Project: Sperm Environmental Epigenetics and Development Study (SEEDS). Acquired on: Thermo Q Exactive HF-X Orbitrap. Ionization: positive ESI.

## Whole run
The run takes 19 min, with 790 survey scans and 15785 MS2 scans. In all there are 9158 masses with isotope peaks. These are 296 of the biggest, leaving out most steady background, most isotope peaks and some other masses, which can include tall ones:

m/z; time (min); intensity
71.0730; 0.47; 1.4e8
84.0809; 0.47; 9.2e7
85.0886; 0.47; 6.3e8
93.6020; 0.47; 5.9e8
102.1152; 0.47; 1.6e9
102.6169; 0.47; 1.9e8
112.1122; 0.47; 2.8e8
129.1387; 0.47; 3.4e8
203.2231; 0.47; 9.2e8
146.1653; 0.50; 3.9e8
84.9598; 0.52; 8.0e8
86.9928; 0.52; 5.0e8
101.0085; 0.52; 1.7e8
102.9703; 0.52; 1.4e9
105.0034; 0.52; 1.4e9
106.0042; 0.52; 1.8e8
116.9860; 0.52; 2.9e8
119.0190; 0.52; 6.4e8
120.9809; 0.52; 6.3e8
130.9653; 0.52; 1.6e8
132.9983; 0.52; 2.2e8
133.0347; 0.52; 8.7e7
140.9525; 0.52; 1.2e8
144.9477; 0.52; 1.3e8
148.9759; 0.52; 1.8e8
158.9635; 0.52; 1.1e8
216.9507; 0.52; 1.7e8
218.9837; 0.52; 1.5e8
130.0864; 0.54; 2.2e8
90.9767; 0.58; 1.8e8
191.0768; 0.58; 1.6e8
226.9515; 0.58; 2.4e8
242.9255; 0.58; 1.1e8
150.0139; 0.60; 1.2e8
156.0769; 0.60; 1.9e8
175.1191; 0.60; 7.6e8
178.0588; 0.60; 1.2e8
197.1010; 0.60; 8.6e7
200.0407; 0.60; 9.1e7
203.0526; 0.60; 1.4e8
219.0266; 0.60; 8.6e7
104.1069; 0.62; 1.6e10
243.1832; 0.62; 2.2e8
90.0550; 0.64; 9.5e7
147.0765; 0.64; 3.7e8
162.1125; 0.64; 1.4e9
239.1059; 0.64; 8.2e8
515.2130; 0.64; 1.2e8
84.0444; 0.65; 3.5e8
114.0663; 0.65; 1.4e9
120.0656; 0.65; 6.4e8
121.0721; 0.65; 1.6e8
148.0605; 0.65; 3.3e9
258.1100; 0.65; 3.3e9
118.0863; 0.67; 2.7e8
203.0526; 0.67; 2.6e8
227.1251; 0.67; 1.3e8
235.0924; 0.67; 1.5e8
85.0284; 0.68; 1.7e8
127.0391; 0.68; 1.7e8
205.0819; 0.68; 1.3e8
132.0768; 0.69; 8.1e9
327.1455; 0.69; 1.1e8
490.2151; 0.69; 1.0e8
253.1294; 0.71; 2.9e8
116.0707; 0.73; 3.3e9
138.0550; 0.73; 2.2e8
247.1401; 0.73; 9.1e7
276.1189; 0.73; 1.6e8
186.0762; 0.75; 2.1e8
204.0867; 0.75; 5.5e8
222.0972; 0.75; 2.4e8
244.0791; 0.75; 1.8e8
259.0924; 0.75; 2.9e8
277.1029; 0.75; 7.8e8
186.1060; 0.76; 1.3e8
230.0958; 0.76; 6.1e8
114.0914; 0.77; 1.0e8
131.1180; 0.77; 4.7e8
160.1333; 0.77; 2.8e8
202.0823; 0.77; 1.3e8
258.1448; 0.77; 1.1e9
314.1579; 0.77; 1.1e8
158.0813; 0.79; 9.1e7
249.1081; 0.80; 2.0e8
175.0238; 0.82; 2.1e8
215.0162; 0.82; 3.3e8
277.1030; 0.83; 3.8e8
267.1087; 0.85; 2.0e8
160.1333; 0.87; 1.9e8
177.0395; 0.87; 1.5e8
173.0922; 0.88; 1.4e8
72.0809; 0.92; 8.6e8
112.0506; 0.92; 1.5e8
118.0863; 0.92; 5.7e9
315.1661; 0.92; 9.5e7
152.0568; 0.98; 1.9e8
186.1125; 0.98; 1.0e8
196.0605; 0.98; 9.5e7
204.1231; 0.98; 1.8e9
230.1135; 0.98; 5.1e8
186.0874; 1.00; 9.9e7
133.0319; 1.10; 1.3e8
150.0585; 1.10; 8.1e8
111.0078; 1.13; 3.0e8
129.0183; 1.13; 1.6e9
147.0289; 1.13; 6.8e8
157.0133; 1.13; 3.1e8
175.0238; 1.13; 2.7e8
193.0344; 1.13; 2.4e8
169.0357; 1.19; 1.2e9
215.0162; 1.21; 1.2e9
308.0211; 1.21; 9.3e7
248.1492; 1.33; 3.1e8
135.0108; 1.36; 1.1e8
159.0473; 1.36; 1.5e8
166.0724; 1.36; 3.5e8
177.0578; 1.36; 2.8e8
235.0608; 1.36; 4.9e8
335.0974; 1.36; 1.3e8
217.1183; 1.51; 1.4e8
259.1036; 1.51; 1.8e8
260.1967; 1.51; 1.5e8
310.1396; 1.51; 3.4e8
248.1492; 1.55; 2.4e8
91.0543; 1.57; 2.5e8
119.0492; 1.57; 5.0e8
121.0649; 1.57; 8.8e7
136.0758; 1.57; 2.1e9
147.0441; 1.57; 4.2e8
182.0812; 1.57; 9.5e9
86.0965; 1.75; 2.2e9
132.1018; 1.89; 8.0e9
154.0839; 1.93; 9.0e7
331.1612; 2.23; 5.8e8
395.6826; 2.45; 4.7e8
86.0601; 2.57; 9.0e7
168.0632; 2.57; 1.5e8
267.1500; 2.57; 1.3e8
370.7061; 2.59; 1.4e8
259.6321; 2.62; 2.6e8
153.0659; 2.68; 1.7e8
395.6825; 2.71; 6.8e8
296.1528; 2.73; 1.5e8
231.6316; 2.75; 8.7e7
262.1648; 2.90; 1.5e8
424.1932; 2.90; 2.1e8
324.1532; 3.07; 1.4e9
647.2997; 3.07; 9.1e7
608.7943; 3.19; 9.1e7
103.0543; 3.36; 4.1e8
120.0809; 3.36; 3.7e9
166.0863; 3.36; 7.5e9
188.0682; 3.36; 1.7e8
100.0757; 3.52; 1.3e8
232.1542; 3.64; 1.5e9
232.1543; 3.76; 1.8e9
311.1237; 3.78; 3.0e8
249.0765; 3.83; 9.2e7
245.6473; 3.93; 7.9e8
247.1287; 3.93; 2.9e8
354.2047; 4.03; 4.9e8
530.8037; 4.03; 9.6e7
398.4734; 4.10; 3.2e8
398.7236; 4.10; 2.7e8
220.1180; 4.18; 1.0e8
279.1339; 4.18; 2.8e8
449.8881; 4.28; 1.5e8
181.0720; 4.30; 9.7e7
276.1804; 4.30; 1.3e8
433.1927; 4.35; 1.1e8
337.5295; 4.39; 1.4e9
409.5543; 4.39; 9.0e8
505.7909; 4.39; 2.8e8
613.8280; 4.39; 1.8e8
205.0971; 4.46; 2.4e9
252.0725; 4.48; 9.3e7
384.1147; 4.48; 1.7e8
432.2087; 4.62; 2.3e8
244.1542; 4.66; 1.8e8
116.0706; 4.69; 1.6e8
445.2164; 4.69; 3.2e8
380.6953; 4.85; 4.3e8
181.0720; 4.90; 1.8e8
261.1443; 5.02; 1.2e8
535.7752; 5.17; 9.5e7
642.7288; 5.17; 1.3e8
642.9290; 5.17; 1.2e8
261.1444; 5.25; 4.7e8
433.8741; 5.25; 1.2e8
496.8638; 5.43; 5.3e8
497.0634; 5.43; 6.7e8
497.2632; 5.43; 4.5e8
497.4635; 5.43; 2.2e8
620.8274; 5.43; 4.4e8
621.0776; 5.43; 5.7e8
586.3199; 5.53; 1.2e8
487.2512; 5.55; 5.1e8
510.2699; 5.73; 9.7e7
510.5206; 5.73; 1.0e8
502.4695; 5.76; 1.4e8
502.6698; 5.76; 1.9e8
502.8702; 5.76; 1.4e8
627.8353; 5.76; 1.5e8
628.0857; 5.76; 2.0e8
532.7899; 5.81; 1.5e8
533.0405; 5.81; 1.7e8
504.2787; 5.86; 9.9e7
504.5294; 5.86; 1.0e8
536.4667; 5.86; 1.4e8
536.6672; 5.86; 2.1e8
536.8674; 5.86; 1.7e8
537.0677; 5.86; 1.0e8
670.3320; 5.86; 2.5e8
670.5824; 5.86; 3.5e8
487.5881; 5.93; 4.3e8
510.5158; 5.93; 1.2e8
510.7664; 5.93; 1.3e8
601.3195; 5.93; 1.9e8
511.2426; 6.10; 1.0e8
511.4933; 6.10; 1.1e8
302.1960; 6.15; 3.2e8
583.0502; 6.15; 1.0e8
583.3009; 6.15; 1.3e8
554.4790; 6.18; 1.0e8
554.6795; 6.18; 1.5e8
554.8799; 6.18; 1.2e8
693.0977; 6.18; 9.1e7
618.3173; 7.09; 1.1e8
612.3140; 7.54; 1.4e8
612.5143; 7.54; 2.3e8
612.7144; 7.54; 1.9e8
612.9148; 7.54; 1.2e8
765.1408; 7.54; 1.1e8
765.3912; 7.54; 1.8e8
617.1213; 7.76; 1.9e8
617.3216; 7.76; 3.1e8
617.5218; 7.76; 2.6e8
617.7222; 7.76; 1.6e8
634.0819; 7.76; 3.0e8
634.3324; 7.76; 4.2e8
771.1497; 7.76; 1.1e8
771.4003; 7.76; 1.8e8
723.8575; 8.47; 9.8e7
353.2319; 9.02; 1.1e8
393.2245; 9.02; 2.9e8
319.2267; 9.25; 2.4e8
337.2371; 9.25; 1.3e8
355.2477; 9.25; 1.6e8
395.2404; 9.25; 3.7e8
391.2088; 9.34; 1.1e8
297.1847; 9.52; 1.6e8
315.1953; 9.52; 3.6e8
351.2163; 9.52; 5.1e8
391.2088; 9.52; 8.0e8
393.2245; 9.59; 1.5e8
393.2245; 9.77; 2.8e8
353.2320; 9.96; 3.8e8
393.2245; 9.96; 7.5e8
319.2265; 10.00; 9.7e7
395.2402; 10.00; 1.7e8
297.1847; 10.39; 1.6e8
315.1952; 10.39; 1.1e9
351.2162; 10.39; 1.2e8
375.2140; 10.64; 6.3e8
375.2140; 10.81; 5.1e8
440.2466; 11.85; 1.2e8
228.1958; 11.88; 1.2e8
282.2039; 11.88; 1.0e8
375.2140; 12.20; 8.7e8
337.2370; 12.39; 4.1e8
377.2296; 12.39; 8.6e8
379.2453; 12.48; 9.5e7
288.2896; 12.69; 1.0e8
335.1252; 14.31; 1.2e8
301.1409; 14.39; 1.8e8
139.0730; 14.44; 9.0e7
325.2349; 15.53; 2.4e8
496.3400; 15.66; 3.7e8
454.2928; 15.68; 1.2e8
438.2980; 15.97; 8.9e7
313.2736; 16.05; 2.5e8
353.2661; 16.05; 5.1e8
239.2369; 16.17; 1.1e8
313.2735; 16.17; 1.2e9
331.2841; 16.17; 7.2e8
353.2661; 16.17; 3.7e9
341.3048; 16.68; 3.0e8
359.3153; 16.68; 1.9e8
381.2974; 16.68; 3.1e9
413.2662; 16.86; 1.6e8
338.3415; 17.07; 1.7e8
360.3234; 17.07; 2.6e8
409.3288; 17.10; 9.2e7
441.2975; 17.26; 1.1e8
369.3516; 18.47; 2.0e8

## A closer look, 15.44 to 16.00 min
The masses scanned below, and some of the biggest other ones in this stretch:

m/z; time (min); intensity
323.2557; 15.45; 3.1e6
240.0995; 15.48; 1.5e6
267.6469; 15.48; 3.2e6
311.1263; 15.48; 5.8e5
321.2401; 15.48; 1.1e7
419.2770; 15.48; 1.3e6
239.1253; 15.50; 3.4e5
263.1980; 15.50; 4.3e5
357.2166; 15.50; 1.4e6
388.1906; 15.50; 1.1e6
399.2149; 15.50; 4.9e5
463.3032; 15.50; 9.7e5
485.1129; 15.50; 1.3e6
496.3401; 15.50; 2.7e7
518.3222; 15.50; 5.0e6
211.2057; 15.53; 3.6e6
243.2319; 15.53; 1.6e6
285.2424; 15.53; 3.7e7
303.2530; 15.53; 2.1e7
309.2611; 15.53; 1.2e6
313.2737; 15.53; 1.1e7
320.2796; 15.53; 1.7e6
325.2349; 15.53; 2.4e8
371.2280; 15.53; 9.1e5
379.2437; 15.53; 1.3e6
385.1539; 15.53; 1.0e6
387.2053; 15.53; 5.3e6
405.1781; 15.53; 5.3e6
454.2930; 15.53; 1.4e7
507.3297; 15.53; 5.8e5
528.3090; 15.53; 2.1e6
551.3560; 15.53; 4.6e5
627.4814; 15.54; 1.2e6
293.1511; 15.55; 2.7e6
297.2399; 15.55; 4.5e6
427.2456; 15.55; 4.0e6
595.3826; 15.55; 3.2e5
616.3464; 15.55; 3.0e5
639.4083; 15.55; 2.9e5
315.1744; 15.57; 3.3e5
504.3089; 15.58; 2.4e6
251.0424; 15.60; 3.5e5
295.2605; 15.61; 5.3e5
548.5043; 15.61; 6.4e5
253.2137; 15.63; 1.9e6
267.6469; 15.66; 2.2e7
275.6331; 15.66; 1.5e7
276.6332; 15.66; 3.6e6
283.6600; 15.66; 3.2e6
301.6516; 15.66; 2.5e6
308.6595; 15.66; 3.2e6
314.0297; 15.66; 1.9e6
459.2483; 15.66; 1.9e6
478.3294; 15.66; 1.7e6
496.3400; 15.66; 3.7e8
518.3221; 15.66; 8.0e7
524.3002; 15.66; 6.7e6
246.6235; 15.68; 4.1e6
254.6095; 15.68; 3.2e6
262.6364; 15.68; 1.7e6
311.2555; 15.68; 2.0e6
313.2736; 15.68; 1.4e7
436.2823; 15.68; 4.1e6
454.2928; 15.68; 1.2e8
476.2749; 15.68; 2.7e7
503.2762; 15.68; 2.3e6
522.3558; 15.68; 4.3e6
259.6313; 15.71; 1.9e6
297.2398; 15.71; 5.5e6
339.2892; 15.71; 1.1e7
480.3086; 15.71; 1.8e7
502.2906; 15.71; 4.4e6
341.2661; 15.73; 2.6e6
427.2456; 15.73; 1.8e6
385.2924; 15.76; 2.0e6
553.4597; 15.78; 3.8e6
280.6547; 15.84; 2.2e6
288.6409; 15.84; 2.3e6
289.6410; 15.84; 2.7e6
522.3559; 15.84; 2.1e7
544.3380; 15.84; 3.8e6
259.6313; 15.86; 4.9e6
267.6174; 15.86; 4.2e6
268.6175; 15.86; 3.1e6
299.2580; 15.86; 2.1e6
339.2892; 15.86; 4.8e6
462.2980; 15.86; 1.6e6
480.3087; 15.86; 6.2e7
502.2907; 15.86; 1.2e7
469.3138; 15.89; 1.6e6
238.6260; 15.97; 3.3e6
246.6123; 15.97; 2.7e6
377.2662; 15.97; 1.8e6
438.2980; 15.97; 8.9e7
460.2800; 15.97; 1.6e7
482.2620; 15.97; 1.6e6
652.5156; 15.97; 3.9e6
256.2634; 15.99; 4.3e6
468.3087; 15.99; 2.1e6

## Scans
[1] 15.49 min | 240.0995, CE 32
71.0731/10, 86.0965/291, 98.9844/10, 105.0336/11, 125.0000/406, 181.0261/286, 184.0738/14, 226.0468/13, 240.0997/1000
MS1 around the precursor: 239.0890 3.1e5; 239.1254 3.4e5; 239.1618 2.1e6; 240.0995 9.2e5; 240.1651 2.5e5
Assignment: Tentatively C[N+](C)(C)CCOP(=O)(O)OCCC=O or a related isomer (C8H19NO5P, [M]+). Confidence 0.50.
Peaks: 86.0965 C5H12N+ (C3H7O5P lost); 125.0000 C2H6O4P+ (C6H13NO lost); 181.0261 C5H10O5P+ (C3H9N lost); 240.0997 precursor

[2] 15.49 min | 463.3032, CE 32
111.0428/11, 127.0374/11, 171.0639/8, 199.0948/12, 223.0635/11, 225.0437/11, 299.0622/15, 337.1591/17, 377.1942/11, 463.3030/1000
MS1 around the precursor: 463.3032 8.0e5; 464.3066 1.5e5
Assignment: Best ion formula, uncertain: C25H44NaO6+. A better scan would help confirm this.

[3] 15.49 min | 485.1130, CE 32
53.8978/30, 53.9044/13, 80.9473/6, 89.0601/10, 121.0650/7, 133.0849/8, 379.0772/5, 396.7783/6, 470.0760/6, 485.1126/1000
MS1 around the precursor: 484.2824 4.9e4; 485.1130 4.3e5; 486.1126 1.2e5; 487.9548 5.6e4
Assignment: Fragments with one fitting formula: 121.0650 C8H9O+, 89.0601 C4H9O2+.

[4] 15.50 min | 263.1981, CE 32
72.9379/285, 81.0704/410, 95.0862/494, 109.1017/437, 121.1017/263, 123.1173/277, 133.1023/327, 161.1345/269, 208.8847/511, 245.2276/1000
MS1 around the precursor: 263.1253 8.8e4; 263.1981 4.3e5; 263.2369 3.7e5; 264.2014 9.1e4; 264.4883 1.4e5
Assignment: Fragments with one fitting formula: 123.1173 C9H15+, 109.1017 C8H13+, 95.0862 C7H11+, 81.0704 C6H9+. The spectrum may be mixed.

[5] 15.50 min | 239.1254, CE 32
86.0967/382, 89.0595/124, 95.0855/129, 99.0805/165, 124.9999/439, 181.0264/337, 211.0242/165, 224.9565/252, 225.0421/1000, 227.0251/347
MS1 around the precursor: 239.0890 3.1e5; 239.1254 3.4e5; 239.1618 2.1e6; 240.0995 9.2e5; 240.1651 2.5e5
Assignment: Reads as metal adduct ion. A better scan would help confirm this. Confidence 0.91. The spectrum may be mixed.

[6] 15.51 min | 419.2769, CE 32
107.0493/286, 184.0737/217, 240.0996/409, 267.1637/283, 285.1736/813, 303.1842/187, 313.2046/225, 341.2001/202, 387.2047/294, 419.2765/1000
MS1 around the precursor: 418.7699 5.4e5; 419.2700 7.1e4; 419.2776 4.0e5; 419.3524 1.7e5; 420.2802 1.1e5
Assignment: Fragments with one fitting formula: 107.0493 C7H7O+. The spectrum may be mixed.

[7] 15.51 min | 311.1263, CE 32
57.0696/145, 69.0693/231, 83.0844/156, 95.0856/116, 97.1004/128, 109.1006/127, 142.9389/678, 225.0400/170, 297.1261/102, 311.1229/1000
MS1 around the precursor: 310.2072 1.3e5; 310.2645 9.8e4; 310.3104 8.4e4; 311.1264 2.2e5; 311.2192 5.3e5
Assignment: Fragments with one fitting formula: 95.0856 C7H11+, 57.0696 C4H9+. The spectrum may be mixed.

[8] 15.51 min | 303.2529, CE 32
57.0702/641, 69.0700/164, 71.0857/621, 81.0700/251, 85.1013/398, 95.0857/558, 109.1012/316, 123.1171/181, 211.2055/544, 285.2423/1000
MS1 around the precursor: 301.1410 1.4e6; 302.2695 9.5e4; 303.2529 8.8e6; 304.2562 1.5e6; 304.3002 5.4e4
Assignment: MG 14:0, C17H34O4, [M+H]+ (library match).
Peaks: 57.0702 C4H9+; 69.0700 C5H9+; 71.0857 C5H11+; 81.0700 C6H9+; 85.1013 C6H13+; 95.0857 C7H11+; 109.1012 C8H13+; 123.1171 C9H15+; 211.2055 C14H27O+ (C3H8O3 lost); 285.2423 C17H33O3+ (H2O lost)

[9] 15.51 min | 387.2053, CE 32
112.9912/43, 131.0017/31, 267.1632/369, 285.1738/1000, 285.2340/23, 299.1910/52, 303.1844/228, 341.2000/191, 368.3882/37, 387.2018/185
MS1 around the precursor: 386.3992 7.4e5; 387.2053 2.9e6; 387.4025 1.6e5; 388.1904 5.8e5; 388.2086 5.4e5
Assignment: Candidate ion formulas, none certain: C16H37O6P2+ 0.26. Losses from the precursor: CH2O2 to 341.2000.

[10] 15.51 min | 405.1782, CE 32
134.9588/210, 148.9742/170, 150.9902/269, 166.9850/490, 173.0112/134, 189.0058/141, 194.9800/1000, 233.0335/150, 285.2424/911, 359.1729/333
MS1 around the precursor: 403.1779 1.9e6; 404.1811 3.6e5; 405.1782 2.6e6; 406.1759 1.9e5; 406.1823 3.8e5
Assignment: Losses from the precursor: CH2O2 to 359.1729.

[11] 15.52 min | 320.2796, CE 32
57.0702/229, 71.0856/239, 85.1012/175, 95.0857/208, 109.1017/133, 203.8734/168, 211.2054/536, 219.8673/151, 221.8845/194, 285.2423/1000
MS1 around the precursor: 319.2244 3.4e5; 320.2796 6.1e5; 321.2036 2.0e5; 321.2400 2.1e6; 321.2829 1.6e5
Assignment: Appears at about the same time as scan 8, and together they fit one molecule, C17H34O4, as [M+H]+ there and [M+NH4]+ here. Likely the lipid MG 14:0 (C17H34O4, [M+NH4]+). Confidence 0.83.
Peaks: 57.0702 C4H9+; 71.0856 C5H11+; 85.1012 C6H13+; 95.0857 C7H11+; 109.1017 C8H13+; 211.2054 C14H27O+; 285.2423 C17H33O3+ (H2O + NH3 lost)

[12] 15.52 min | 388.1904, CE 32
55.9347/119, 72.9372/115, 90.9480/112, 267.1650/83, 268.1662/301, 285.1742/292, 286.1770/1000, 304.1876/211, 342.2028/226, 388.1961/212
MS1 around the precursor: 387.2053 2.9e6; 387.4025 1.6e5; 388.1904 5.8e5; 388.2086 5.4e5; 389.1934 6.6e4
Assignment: Candidate ion formulas, none certain: C17H30N3O5S+ 0.12.

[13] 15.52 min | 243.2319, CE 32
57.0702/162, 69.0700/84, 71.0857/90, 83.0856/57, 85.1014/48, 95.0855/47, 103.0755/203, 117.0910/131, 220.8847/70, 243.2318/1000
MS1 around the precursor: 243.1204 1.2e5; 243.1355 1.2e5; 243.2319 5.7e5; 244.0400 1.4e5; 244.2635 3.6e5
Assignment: Ion C15H31O2+, likely [M+H]+ of C15H30O2; structure open. Confidence 0.96.
Peaks: 57.0702 C4H9+ (C11H22O2 lost); 69.0700 C5H9+ (C10H22O2 lost); 71.0857 C5H11+ (C10H20O2 lost); 83.0856 C6H11+ (C9H20O2 lost); 85.1014 C6H13+ (C9H18O2 lost); 95.0855 C7H11+; 103.0755 C5H11O2+ (C10H20 lost); 117.0910 C6H13O2+ (C9H18 lost); 243.2318 precursor
Candidates for C15H30O2 [M+H]+, with the chance of each: Pentadecanoic acid, CCCCCCCCCCCCCCC(=O)O: 0.12; Methyl tetradecanoate, CCCCCCCCCCCCCC(=O)OC: 0.04; other: 0.84

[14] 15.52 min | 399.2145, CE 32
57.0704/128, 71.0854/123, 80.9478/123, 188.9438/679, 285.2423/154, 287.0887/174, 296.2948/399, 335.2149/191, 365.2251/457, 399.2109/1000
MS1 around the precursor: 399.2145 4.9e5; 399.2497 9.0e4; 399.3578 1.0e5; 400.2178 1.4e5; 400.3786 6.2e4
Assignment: Fragments with one fitting formula: 71.0854 C5H11+, 57.0704 C4H9+.

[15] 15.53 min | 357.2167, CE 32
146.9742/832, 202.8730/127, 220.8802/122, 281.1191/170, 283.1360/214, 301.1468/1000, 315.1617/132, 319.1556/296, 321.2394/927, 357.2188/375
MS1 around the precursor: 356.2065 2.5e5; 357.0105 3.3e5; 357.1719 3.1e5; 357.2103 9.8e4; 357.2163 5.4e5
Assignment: Best ion formula, uncertain: C18H35ClNaO3+. A better scan would help confirm this. Some main peaks are unassigned, so the spectrum may be mixed. The spectrum may be mixed.

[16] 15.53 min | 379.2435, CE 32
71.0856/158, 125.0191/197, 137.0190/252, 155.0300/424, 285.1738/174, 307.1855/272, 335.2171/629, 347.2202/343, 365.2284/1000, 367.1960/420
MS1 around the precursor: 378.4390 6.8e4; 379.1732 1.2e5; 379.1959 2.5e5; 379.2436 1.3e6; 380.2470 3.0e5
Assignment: Fragments with one fitting formula: 71.0856 C5H11+.

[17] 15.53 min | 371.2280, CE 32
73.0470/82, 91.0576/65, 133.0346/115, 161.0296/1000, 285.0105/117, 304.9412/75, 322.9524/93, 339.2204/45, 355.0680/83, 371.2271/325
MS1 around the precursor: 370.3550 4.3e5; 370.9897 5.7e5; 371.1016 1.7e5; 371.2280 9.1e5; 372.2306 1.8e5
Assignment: Best ion formula, uncertain: C16H35O9+. The call may need more than this one scan.

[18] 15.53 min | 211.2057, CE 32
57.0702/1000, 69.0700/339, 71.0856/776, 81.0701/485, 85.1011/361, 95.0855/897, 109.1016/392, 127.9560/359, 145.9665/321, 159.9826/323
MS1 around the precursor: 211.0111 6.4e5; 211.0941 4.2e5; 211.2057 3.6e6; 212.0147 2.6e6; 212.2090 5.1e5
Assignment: Comes out with scan 8, whose fragments include this mass, so it may be a piece broken off in the ion source. From this scan alone: Tentatively Myristic acid, CCCCCCCCCCCCCC(=O)O or a related isomer (C14H28O2, [M+H-H2O]+). Confidence 0.64.
Peaks: 57.0702 C4H9+ (C10H18O lost); 69.0700 C5H9+ (C9H18O lost); 71.0856 C5H11+ (C9H16O lost); 81.0701 C6H9+ (C8H18O lost); 85.1011 C6H13+ (C8H14O lost); 95.0855 C7H11+ (C7H16O lost); 109.1016 C8H13+ (C6H14O lost)

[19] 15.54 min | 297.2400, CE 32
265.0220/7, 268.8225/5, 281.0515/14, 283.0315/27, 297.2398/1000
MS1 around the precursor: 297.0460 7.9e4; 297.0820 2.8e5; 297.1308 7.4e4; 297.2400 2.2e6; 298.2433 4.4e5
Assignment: Reads as siloxane background ion. A better scan would help confirm this. Confidence 0.93.

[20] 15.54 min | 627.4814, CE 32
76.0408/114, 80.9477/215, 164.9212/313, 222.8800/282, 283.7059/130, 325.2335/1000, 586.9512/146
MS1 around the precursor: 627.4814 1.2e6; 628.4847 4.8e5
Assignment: Composition C34H68NaO8+; not identified further. Another ion of the same compound would help confirm this. Some main peaks are unassigned, so the spectrum may be mixed.

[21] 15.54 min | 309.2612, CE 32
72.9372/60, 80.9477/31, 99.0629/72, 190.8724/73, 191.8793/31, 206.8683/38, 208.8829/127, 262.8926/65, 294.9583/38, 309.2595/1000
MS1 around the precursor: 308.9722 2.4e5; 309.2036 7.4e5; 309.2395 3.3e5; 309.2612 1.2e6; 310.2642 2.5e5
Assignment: Unassigned. The spectrum may be mixed.

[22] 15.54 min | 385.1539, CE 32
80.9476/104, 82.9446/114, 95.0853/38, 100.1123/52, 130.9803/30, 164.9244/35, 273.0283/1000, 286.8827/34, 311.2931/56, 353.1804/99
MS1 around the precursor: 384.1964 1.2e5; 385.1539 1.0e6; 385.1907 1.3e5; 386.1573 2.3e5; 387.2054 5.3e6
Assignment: [M+Na]+ of C20H27O4P, probably 2-Ethylhexyl diphenyl phosphate, CCCCC(CC)COP(=O)(Oc1ccccc1)Oc1ccccc1. Confidence 0.86.
Peaks: 273.0283 C12H11NaO4P+ (C8H16 lost)
Candidates for C20H27O4P [M+Na]+, with the chance of each: 2-Ethylhexyl diphenyl phosphate, CCCCC(CC)COP(=O)(Oc1ccccc1)Oc1ccccc1: 0.86; other: 0.14

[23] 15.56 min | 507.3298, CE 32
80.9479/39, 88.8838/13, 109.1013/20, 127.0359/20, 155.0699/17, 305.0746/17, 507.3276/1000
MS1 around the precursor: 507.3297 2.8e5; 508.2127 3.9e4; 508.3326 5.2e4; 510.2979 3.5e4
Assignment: Composition C27H48NaO7+; not identified further. A better scan would help confirm this.

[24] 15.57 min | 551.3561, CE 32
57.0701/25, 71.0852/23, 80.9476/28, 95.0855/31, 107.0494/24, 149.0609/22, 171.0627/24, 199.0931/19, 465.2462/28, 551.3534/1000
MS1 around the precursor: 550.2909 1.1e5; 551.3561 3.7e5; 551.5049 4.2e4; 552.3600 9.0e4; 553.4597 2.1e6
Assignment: Ion C29H52NaO8+, likely [M+Na]+ of C29H52O8; structure open. Confidence 0.92. Class: Benzene and substituted derivatives. A better scan would help confirm this.
Peaks: 57.0701 C4H9+; 71.0852 C5H11+; 95.0855 C7H11+; 107.0494 C7H7O+; 171.0627 C6H12NaO4+; 465.2462 C23H38NaO8+ (C6H14 lost); 551.3534 precursor
Candidates for C29H52O8 [M+Na]+, with the chance of each: CCCCCCC(C)(C)c1ccc(OCCOCCOCCOCCOCCOCCOCCO)cc1: 0.44; CCC(C)(C)CC(C)(C)c1ccc(OCCOCCOCCOCCOCCOCCOCCO)cc1 (in silico): 0.03; other: 0.53

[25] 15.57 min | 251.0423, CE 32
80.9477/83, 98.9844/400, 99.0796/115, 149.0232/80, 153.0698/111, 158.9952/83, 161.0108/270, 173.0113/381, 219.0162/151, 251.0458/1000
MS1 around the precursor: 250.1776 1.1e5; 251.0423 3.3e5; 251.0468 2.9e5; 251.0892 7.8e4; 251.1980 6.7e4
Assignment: Reads as metal adduct ion. Confidence 0.53. The spectrum may be mixed.

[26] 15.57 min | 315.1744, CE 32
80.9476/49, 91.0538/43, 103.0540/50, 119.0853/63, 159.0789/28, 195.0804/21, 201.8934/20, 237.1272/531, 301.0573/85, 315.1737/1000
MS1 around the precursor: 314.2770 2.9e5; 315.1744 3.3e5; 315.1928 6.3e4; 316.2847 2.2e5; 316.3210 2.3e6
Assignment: Candidate ion formulas, none certain: C23H23O+ 0.92. Under C23H23O+: fragments: 237.1272 C17H17O+, 119.0853 C9H11+, 103.0540 C8H7+, 91.0538 C7H7+. Losses from the precursor: C6H6 to 237.1272.

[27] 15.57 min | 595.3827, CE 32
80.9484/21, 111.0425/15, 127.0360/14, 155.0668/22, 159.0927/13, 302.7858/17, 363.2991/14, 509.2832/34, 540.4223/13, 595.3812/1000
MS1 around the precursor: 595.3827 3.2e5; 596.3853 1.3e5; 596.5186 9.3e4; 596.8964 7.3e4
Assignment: Best ion formula, uncertain: C33H55O9+. A better scan would help confirm this.

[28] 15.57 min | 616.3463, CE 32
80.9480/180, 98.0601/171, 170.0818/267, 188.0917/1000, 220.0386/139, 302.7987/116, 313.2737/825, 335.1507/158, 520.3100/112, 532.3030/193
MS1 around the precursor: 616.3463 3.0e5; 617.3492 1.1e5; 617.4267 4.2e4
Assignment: Best ion formula, uncertain: C27H55NO12P+. Confidence 0.62.
Peaks: 98.0601 C5H8NO+; 170.0818 C8H12NO3+; 188.0917 C8H14NO4+; 313.2737 C19H37O3+; 532.3030 C26H47NO8P+
Candidates for C27H54NO12P [M+H]+, with the chance of each: CCCCCCCCCCCCCCCC(=O)OCC(O)COP(=O)(O)OCCNCC1(O)OCC(O)C(O)C1O: 0.16; CCCCCCCCCCCCCCCC(=O)OC(CO)COP(=O)(O)OCCNCC1(O)OCC(O)C(O)C1O: 0.12; other: 0.72

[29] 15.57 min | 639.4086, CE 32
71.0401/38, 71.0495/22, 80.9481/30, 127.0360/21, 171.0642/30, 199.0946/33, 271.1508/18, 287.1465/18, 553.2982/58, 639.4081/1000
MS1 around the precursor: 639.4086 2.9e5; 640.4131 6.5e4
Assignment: Ion C33H60NaO10+, likely [M+Na]+ of C33H60O10; structure open. A better scan would help confirm this. Confidence 0.85.
Peaks: 71.0495 C4H7O+; 127.0360 C4H8NaO3+; 199.0946 C8H16NaO4+; 287.1465 C12H24NaO6+; 553.2982 C27H46NaO10+ (C6H14 lost); 639.4081 precursor

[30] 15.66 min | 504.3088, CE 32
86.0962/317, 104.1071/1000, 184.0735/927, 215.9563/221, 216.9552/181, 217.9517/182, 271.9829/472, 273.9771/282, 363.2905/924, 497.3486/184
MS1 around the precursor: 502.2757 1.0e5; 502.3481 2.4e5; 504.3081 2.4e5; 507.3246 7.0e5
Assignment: Best ion formula, uncertain: C25H47NO7P+. Confidence 0.51.
Peaks: 86.0962 C5H12N+; 104.1071 C5H14NO+; 184.0735 C5H15NO4P+; 363.2905 C23H39O3+ (C2H8NO4P lost)

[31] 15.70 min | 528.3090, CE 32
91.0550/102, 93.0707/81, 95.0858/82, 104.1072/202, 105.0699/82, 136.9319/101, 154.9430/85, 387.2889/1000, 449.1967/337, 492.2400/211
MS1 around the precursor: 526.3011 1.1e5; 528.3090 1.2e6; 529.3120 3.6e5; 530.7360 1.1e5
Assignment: [M+H]+ of LPE 22:5, C27H46NO7P (rule-based lipid annotation). The chain is known only by its carbons and double bonds.
Peaks: 91.0550 C7H7+; 93.0707 C7H9+; 95.0858 C7H11+; 105.0699 C8H9+; 387.2889 C25H39O3+ (C2H8NO4P lost)

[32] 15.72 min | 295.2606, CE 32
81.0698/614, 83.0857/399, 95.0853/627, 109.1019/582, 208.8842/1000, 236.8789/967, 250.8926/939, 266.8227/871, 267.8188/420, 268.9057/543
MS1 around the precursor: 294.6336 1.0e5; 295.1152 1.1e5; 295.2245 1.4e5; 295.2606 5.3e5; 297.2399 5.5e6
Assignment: Reads as inorganic or metal-containing ion. A better scan would help confirm this. Confidence 0.78. The spectrum may be mixed.

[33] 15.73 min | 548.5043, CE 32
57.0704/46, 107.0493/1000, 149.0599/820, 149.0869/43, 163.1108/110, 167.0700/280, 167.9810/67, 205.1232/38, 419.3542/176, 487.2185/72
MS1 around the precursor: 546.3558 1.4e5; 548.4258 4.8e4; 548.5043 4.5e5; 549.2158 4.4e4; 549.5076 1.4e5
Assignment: [M+NH4]+ of C35H62O3; probably Irganox 1076, CCCCCCCCCCCCCCCCCCOC(=O)CCc1cc(C(C)(C)C)c(O)c(C(C)(C)C)c1 or a near isomer. Confidence 0.82.
Peaks: 57.0704 C4H9+; 107.0493 C7H7O+; 149.0599 C9H9O2+; 167.0700 C9H11O3+

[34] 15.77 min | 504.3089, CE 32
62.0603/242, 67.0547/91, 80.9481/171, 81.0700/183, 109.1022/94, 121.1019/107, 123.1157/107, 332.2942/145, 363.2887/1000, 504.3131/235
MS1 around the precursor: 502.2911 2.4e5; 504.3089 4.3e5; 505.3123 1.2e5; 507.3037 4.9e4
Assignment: lysophosphatidylethanolamine; LPE 20:3; C25H46NO7P; [M+H]+.
Peaks: 62.0603 C2H8NO+; 67.0547 C5H7+; 81.0700 C6H9+; 109.1022 C8H13+; 121.1019 C9H13+; 332.2942 C22H38NO+ (C3H9O6P lost); 363.2887 C23H39O3+ (C2H8NO4P lost); 504.3131 precursor

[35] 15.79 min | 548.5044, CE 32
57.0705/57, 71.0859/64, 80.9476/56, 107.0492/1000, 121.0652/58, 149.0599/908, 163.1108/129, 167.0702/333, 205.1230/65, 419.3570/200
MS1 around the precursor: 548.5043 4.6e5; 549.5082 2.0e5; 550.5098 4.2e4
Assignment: [M+NH4]+ of C35H62O3; probably Irganox 1076, CCCCCCCCCCCCCCCCCCOC(=O)CCc1cc(C(C)(C)C)c(O)c(C(C)(C)C)c1 or a near isomer. Confidence 0.83. Class: Fatty Acyls.
Peaks: 57.0705 C4H9+; 71.0859 C5H11+; 107.0492 C7H7O+; 121.0652 C8H9O+; 149.0599 C9H9O2+; 167.0702 C9H11O3+; 205.1230 C13H17O2+

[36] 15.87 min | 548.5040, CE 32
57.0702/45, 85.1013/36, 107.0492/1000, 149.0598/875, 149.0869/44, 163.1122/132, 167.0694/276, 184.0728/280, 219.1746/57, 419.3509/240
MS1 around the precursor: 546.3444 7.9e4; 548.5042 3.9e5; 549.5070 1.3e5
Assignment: [M+NH4]+ of C35H62O3; probably Irganox 1076, CCCCCCCCCCCCCCCCCCOC(=O)CCc1cc(C(C)(C)C)c(O)c(C(C)(C)C)c1 or a near isomer. Confidence 0.81. Class: Fatty Acyls.
Peaks: 57.0702 C4H9+; 107.0492 C7H7O+; 149.0598 C9H9O2+; 163.1122 C11H15O+; 167.0694 C9H11O3+; 219.1746 C15H23O+; 419.3509 C27H47O3+ (C8H19N lost)

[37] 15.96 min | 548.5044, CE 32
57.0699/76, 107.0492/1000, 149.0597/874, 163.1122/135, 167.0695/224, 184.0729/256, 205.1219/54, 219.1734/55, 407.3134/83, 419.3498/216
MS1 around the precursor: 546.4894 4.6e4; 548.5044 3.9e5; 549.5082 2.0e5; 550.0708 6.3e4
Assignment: [M+NH4]+ of C35H62O3; probably Irganox 1076, CCCCCCCCCCCCCCCCCCOC(=O)CCc1cc(C(C)(C)C)c(O)c(C(C)(C)C)c1 or a near isomer. Confidence 0.81. Class: Fatty Acyls.
Peaks: 57.0699 C4H9+; 107.0492 C7H7O+; 149.0597 C9H9O2+; 163.1122 C11H15O+; 167.0695 C9H11O3+; 205.1219 C13H17O2+

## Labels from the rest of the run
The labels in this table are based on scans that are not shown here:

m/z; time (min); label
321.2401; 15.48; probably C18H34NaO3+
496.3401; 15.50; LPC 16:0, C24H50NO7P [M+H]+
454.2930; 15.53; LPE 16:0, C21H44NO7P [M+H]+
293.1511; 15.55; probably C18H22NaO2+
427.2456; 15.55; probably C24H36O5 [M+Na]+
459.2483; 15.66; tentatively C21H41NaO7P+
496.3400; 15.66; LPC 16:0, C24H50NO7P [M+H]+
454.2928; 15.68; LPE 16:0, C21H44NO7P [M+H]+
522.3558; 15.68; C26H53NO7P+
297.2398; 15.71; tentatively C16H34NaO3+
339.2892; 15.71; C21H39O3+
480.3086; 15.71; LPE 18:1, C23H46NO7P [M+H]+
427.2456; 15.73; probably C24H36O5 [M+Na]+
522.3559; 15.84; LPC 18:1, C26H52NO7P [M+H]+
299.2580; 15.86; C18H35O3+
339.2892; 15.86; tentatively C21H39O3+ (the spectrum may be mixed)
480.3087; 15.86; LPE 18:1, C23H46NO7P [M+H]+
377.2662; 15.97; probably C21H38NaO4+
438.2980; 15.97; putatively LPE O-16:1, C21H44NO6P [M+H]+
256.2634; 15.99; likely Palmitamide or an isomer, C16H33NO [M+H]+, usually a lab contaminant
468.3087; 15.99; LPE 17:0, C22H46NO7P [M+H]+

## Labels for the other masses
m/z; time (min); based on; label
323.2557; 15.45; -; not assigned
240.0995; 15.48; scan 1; tentatively C[N+](C)(C)CCOP(=O)(O)OCCC=O or an isomer, C8H19NO5P [M]+
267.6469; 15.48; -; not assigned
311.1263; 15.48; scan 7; not assigned
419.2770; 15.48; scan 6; not assigned
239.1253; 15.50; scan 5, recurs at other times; probably a metal adduct ion (perhaps background, or a peak's tail)
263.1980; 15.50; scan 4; not assigned
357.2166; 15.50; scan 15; tentatively C18H35ClNaO3+ (the spectrum may be mixed)
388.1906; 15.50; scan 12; not assigned
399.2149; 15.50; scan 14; not assigned
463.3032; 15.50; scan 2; tentatively C25H44NaO6+
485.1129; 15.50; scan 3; not assigned
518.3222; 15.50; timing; probably [M+Na]+ of the molecule that gives 496.3401 (LPC 16:0)
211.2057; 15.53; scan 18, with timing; tentatively Myristic acid or an isomer, C14H28O2 [M+H-H2O]+, though it may just be an in-source fragment of the molecule that gives 303.2530 (putatively MG 14:0)
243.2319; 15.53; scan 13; probably C15H30O2 [M+H]+
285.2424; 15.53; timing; probably [M+H-H2O]+ of the molecule that gives 303.2530 (putatively MG 14:0)
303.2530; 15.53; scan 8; putatively MG 14:0, C17H34O4 [M+H]+
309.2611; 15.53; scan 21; not assigned
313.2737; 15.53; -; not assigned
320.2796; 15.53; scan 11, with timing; probably [M+NH4]+ of the molecule that gives 303.2530 (putatively MG 14:0)
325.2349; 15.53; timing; probably [M+Na]+ of the molecule that gives 303.2530 (putatively MG 14:0)
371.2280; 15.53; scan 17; tentatively C16H35O9+
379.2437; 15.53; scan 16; not assigned
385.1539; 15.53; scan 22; likely 2-Ethylhexyl diphenyl phosphate, C20H27O4P [M+Na]+, usually a lab contaminant
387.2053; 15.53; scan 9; not assigned
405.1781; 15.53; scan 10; not assigned
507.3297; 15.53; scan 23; probably C27H48NaO7+
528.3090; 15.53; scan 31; LPE 22:5, C27H46NO7P [M+H]+
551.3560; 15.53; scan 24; probably C29H52O8 [M+Na]+
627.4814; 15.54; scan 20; probably C34H68NaO8+ (the spectrum may be mixed)
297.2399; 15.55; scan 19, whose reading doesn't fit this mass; not assigned
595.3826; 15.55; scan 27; tentatively C33H55O9+
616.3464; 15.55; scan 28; tentatively C27H55NO12P+
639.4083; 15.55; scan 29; probably C33H60O10 [M+Na]+
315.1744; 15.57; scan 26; not assigned
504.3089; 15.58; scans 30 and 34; LPE 20:3, C25H46NO7P [M+H]+
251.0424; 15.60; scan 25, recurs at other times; probably a metal adduct ion (perhaps background, or a peak's tail)
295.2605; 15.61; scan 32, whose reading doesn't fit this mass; not assigned
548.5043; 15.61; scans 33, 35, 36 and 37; likely Irganox 1076 or an isomer, C35H62O3 [M+NH4]+, usually a lab contaminant
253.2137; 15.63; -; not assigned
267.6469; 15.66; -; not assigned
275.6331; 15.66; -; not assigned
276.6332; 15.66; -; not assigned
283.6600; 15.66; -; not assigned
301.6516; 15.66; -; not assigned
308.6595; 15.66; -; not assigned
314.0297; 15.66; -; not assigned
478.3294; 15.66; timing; probably [M+H-H2O]+ of the molecule that gives 496.3400 (LPC 16:0)
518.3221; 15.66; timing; probably [M+Na]+ of the molecule that gives 496.3400 (LPC 16:0)
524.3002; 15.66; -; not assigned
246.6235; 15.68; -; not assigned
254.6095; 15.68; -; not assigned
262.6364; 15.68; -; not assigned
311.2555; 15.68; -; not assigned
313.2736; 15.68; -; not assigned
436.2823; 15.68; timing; probably [M+H-H2O]+ of the molecule that gives 454.2928 (LPE 16:0)
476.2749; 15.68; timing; probably [M+Na]+ of the molecule that gives 454.2928 (LPE 16:0)
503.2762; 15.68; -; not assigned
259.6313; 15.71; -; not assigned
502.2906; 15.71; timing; probably [M+Na]+ of the molecule that gives 480.3086 (LPE 18:1)
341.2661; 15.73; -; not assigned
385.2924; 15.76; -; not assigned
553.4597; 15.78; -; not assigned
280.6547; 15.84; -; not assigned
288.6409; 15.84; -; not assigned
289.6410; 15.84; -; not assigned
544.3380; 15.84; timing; probably [M+Na]+ of the molecule that gives 522.3559 (LPC 18:1)
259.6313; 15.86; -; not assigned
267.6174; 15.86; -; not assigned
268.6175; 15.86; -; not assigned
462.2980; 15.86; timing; probably [M+H-H2O]+ of the molecule that gives 480.3087 (LPE 18:1)
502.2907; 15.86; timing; probably [M+Na]+ of the molecule that gives 480.3087 (LPE 18:1)
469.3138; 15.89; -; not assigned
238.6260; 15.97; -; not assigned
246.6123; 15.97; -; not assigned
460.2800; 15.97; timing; probably [M+Na]+ of the molecule that gives 438.2980 (putatively LPE O-16:1)
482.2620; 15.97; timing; probably [M+2Na-H]+ of the molecule that gives 438.2980 (putatively LPE O-16:1)
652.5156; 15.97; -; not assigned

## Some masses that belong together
- At 15.50 min, 2 masses probably come from one molecule, LPC 16:0 (C24H50NO7P): 496.3401 [M+H]+ and 518.3222 [M+Na]+.
- At 15.53 min, 4 masses probably come from one molecule, putatively MG 14:0 (C17H34O4): 303.2530 [M+H]+, 325.2349 [M+Na]+, 320.2796 [M+NH4]+ and 285.2424 [M+H-H2O]+.
- At 15.66 min, 3 masses probably come from one molecule, LPC 16:0 (C24H50NO7P): 496.3400 [M+H]+, 518.3221 [M+Na]+ and 478.3294 [M+H-H2O]+.
- At 15.68 min, 3 masses probably come from one molecule, LPE 16:0 (C21H44NO7P): 454.2928 [M+H]+, 476.2749 [M+Na]+ and 436.2823 [M+H-H2O]+.
- At 15.71 min, 2 masses probably come from one molecule, LPE 18:1 (C23H46NO7P): 480.3086 [M+H]+ and 502.2906 [M+Na]+.
- At 15.84 min, 2 masses probably come from one molecule, LPC 18:1 (C26H52NO7P): 522.3559 [M+H]+ and 544.3380 [M+Na]+.
- At 15.86 min, 3 masses probably come from one molecule, LPE 18:1 (C23H46NO7P): 480.3087 [M+H]+, 502.2907 [M+Na]+ and 462.2980 [M+H-H2O]+.
- At 15.97 min, 3 masses probably come from one molecule, putatively LPE O-16:1 (C21H44NO6P): 438.2980 [M+H]+, 460.2800 [M+Na]+ and 482.2620 [M+2Na-H]+.